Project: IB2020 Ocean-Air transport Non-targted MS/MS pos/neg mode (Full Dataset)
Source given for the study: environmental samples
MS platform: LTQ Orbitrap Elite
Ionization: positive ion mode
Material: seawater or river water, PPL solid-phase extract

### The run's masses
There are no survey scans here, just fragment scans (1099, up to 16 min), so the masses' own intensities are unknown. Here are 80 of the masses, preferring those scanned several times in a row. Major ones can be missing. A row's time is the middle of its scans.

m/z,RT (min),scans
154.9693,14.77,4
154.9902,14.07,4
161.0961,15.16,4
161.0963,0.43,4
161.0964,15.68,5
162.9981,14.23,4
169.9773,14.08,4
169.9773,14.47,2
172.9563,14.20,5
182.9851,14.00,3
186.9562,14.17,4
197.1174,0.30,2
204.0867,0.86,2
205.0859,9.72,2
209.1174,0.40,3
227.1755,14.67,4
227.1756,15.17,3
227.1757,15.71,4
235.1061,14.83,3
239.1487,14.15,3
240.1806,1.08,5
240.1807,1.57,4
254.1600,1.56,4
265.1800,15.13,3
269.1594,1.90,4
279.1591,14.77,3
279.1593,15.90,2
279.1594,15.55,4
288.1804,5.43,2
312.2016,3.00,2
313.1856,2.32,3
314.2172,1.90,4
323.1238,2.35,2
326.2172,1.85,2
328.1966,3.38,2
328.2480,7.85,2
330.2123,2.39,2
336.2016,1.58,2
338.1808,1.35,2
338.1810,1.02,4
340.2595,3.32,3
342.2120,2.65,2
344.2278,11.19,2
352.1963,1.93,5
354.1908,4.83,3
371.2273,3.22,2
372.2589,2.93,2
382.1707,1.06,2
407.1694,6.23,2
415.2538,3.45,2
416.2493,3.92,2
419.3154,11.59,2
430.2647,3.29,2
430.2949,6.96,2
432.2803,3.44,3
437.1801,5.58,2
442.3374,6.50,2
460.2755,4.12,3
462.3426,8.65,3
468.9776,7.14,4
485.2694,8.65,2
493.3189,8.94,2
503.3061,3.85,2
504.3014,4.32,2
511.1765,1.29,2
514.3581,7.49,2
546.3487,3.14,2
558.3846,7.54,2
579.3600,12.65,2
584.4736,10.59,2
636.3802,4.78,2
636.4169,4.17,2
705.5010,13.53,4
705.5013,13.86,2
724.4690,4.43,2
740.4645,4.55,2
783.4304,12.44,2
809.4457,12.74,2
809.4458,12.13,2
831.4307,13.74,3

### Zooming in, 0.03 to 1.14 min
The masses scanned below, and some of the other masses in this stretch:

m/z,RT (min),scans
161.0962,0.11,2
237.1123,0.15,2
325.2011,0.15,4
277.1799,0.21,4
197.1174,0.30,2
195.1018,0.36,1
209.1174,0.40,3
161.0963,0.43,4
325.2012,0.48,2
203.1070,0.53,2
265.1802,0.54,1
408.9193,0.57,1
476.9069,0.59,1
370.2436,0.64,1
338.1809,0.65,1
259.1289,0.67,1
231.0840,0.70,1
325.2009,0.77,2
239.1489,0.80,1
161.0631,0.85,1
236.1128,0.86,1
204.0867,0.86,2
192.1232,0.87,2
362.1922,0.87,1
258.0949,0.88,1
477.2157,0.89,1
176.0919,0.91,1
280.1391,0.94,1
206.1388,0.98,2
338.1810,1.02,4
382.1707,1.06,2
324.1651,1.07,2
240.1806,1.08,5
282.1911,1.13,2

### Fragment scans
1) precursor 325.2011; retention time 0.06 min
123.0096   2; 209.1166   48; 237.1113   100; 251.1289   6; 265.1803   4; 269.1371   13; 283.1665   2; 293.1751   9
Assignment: Ion C18H29O5+, likely [M+H]+ of C18H28O5; structure open. (p = 0.81).
Peak formulas, by exact mass: 269.1371 C14H21O5+ loss of C4H8; 237.1113 C13H17O4+ loss of C5H12O; 209.1166 C12H17O3+

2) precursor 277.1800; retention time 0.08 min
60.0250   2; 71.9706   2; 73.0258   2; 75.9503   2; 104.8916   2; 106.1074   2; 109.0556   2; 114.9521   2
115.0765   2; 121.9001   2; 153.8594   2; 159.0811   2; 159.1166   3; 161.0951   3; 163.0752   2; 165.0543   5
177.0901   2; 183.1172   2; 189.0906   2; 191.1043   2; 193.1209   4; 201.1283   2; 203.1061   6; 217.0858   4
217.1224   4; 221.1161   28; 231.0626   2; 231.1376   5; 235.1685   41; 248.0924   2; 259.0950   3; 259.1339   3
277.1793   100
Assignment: Ion C17H25O3+, likely [M+H]+ of C17H24O3; structure open. (p = 0.73).
Peak formulas, by exact mass: 277.1793 precursor; 235.1685 C15H23O2+ loss of C2H2O; 231.1376 C15H19O2+ loss of C2H6O; 221.1161 C13H17O3+ loss of C4H8; 203.1061 C13H15O2+ loss of C4H10O; 193.1209 C12H17O2+ loss of C5H8O; 189.0906 C12H13O2+ loss of C5H12O; 177.0901 C11H13O2+; 165.0543 C9H9O3+; 163.0752 C10H11O2+; 161.0951 C11H13O+; 159.1166 C12H15+

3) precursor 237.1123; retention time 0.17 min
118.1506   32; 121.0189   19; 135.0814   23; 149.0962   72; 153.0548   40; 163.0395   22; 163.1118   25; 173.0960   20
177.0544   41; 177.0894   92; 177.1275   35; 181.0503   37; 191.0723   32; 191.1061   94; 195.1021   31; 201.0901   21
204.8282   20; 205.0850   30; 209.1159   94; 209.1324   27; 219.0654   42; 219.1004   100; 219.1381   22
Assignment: Neutral losses: H2O to 219.1004, CO to 209.1159, CH2O2 to 191.1061, C2H4O2 to 177.0894. Ranked ion formulas (unconfirmed): C13H17O4+ 0.86. The first would be C13H16O4 as [M+H]+. Under C13H17O4+: fragment formulas: 219.1004 C13H15O3+, 209.1159 C12H17O3+, 205.0850 C12H13O3+, 201.0901 C13H13O2+, 191.1061 C12H15O2+, 177.0894 C11H13O2+, 177.0544 C10H9O3+, 173.0960 C12H13O+, 163.1118 C11H15O+, 153.0548 C8H9O3+, 149.0962 C10H13O+.

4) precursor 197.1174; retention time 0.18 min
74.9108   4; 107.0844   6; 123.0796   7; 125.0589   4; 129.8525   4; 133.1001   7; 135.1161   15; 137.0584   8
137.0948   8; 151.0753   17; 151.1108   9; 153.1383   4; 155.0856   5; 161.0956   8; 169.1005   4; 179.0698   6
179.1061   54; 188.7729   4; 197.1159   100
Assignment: Likely Loliolide, CC1(C)CC(O)CC2(C)OC(=O)C=C12 or a close isomer (C11H16O3, [M+H]+). (p = 0.80).
Candidates for C11H16O3 [M+H]+, with the chance of each: Loliolide, CC1(C)CC(O)CC2(C)OC(=O)C=C12, p=45%; something else, p=55%
Peak formulas, by exact mass: 197.1159 precursor; 179.1061 C11H15O2+ loss of H2O; 161.0956 C11H13O+ loss of 2 H2O; 151.1108 C10H15O+ loss of CH2O2; 151.0753 C9H11O2+ loss of C2H6O; 137.0948 C9H13O+ loss of C2H4O2; 137.0584 C8H9O2+ loss of C3H8O; 135.1161 C10H15+ loss of CH2O3; 133.1001 C10H13+ loss of CH2O2 + H2O; 125.0589 C7H9O2+ loss of C4H8O; 123.0796 C8H11O+ loss of C3H6O2; 107.0844 C8H11+ loss of C3H6O3

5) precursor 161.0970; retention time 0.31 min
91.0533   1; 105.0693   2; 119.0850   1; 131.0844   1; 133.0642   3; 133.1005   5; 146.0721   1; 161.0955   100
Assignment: Neutral losses: CO to 133.1005, C2H4 to 133.0642, C2H2O to 119.0850. Small ions: 133.1005 C10H13+, 119.0850 C9H11+, 105.0693 C8H9+.

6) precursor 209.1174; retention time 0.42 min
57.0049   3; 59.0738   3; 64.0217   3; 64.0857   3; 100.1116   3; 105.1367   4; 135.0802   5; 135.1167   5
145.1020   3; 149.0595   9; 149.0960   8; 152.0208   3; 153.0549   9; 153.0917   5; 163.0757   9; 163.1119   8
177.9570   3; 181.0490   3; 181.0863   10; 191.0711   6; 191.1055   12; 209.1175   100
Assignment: Ion formula C12H17O3+; adduct and structure open.

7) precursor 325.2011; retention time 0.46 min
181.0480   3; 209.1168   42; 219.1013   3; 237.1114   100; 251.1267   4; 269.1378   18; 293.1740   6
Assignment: Ion C18H29O5+, likely [M+H]+ of C18H28O5; structure open. (p = 0.82).
Peak formulas, by exact mass: 293.1740 C17H25O4+ loss of CH4O; 269.1378 C14H21O5+ loss of C4H8; 237.1114 C13H17O4+ loss of C5H12O; 209.1168 C12H17O3+

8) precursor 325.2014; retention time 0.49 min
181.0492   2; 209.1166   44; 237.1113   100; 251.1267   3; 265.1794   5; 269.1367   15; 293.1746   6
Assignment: Ion C18H29O5+, likely [M+H]+ of C18H28O5; structure open. (p = 0.81).
Peak formulas, by exact mass: 269.1367 C14H21O5+ loss of C4H8; 265.1794 C16H25O3+ loss of C2H4O2; 237.1113 C13H17O4+ loss of C5H12O; 209.1166 C12H17O3+

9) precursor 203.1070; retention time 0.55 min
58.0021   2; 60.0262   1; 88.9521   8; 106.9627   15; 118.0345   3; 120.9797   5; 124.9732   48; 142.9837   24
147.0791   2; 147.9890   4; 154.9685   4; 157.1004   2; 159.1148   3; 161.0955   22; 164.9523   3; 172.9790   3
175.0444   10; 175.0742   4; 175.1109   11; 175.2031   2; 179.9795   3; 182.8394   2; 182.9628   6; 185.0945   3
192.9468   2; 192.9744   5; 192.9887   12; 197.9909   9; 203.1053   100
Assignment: Ion formula C13H15O2+; adduct and structure open. This scan alone may not settle the call.

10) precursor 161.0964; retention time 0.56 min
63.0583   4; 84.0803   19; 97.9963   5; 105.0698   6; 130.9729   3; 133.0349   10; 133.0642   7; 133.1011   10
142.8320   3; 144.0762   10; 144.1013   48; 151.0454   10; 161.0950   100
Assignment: Neutral losses: CO to 133.1011, C2H4 to 133.0642. Small ions: 133.1011 C10H13+, 105.0698 C8H9+, 84.0803 C5H10N+. Often a marker: 84.0803 (lysine or pipecolate immonium); isomers are possible.

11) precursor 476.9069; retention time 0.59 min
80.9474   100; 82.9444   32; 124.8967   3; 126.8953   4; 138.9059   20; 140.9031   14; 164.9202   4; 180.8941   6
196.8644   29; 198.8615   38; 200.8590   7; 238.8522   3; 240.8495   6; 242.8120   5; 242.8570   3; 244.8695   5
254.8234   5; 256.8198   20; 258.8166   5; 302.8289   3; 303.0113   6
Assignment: Likely inorganic or metal-containing ion. (p = 0.80)

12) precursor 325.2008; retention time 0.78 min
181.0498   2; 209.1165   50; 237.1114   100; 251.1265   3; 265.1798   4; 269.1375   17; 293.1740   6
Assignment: Ion C18H29O5+, likely [M+H]+ of C18H28O5; structure open. (p = 0.83).
Peak formulas, by exact mass: 293.1740 C17H25O4+ loss of CH4O; 269.1375 C14H21O5+ loss of C4H8; 237.1114 C13H17O4+ loss of C5H12O; 209.1165 C12H17O3+

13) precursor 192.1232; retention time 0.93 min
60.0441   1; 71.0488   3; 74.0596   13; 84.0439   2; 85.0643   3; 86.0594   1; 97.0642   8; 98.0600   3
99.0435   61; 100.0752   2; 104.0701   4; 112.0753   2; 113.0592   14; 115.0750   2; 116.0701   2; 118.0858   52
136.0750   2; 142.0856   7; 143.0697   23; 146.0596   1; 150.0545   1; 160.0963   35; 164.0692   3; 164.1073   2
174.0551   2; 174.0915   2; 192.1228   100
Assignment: Ion formula C8H18NO4+; adduct and structure open. (p = 1.00).
Peak formulas, by exact mass: 192.1228 precursor; 160.0963 C7H14NO3+ loss of CH4O; 143.0697 C7H11O3+; 142.0856 C7H12NO2+; 118.0858 C5H12NO2+ loss of C3H6O2; 113.0592 C6H9O2+; 104.0701 C4H10NO2+ loss of C4H8O2; 99.0435 C5H7O2+; 98.0600 C5H8NO+; 97.0642 C6H9O+; 85.0643 C5H9O+; 74.0596 C3H8NO+; 71.0488 C4H7O+

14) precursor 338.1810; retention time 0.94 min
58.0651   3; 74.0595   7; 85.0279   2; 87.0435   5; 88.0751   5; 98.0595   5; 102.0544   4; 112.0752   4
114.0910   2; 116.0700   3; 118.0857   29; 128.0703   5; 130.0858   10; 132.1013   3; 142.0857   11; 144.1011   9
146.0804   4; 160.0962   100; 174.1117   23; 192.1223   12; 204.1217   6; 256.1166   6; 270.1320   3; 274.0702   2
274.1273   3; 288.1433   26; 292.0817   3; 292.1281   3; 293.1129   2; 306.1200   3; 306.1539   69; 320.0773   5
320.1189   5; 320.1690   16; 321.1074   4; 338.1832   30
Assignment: Ion formula C14H28NO8+; adduct and structure open. (p = 0.97).
Peak formulas, by exact mass: 338.1832 precursor; 320.1690 C14H26NO7+ loss of H2O; 306.1539 C13H24NO7+ loss of CH4O; 288.1433 C13H22NO6+; 256.1166 C12H18NO5+; 204.1217 C9H18NO4+; 192.1223 C8H18NO4+; 174.1117 C8H16NO3+; 160.0962 C7H14NO3+; 144.1011 C7H14NO2+; 142.0857 C7H12NO2+; 130.0858 C6H12NO2+; 128.0703 C6H10NO2+; 118.0857 C5H12NO2+; 112.0752 C6H10NO+; 102.0544 C4H8NO2+; 98.0595 C5H8NO+; 88.0751 C4H10NO+; 87.0435 C4H7O2+; 74.0595 C3H8NO+

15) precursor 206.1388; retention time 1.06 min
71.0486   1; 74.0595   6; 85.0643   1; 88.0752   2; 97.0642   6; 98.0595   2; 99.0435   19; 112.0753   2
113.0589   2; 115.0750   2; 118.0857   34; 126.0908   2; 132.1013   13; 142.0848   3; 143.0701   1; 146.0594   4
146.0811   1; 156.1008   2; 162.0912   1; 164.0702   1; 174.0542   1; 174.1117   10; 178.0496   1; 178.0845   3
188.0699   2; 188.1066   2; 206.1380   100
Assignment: Ion C9H20NO4+, likely [M+H]+ of C9H19NO4; structure open. (p = 0.78).
Peak formulas, by exact mass: 206.1380 precursor; 174.1117 C8H16NO3+ loss of CH4O; 156.1008 C8H14NO2+; 143.0701 C7H11O3+; 142.0848 C7H12NO2+; 132.1013 C6H14NO2+ loss of C3H6O2; 126.0908 C7H12NO+; 118.0857 C5H12NO2+ loss of C4H8O2; 115.0750 C6H11O2+ loss of C3H9NO2; 113.0589 C6H9O2+; 112.0753 C6H10NO+; 99.0435 C5H7O2+; 98.0595 C5H8NO+; 97.0642 C6H9O+; 88.0752 C4H10NO+; 74.0595 C3H8NO+

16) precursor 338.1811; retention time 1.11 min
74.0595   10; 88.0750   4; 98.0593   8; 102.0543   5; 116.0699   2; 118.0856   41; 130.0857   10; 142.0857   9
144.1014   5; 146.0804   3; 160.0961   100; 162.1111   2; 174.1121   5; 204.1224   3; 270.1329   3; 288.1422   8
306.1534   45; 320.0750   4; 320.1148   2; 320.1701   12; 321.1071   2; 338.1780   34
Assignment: Ion formula C14H28NO8+; adduct and structure open. (p = 0.97).
Peak formulas, by exact mass: 338.1780 precursor; 306.1534 C13H24NO7+ loss of CH4O; 288.1422 C13H22NO6+; 174.1121 C8H16NO3+; 160.0961 C7H14NO3+; 144.1014 C7H14NO2+; 142.0857 C7H12NO2+; 130.0857 C6H12NO2+; 118.0856 C5H12NO2+; 102.0543 C4H8NO2+; 98.0593 C5H8NO+; 74.0595 C3H8NO+

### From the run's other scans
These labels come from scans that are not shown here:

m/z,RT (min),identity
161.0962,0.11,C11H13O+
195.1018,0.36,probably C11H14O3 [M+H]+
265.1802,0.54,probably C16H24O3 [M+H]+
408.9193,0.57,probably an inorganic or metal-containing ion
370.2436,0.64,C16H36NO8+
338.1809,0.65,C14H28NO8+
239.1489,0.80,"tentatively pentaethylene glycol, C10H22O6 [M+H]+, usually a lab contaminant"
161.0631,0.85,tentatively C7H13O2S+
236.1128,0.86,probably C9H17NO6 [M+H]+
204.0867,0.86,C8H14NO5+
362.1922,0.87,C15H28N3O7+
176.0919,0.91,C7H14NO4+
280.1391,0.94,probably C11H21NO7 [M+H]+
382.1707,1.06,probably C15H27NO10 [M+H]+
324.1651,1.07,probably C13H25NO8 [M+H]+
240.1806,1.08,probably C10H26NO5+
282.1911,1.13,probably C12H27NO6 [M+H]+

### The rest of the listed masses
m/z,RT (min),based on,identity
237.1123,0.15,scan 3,not assigned
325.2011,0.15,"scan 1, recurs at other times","probably C18H28O5 [M+H]+ (perhaps background, or a peak's tail)"
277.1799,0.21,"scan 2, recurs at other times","probably C17H24O3 [M+H]+ (perhaps background, or a peak's tail)"
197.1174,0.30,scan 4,"likely Loliolide or an isomer, C11H16O3 [M+H]+"
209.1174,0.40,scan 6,probably C12H17O3+
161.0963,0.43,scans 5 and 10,not assigned
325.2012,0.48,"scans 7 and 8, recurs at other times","probably C18H28O5 [M+H]+ (perhaps background, or a peak's tail)"
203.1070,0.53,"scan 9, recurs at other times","probably C13H15O2+ (perhaps background, or a peak's tail)"
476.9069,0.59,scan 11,probably an inorganic or metal-containing ion
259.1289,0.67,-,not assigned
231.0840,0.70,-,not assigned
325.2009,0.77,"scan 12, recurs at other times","probably C18H28O5 [M+H]+ (perhaps background, or a peak's tail)"
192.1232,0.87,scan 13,C8H18NO4+
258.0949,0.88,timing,probably [M+Na]+ of the molecule that gives 236.1128 (C9H17NO6)
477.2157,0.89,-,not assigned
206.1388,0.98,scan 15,probably C9H19NO4 [M+H]+
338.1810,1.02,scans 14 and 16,C14H28NO8+

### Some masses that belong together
- At 0.86 min, 2 masses probably come from one molecule, C9H17NO6: 236.1128 [M+H]+ and 258.0949 [M+Na]+.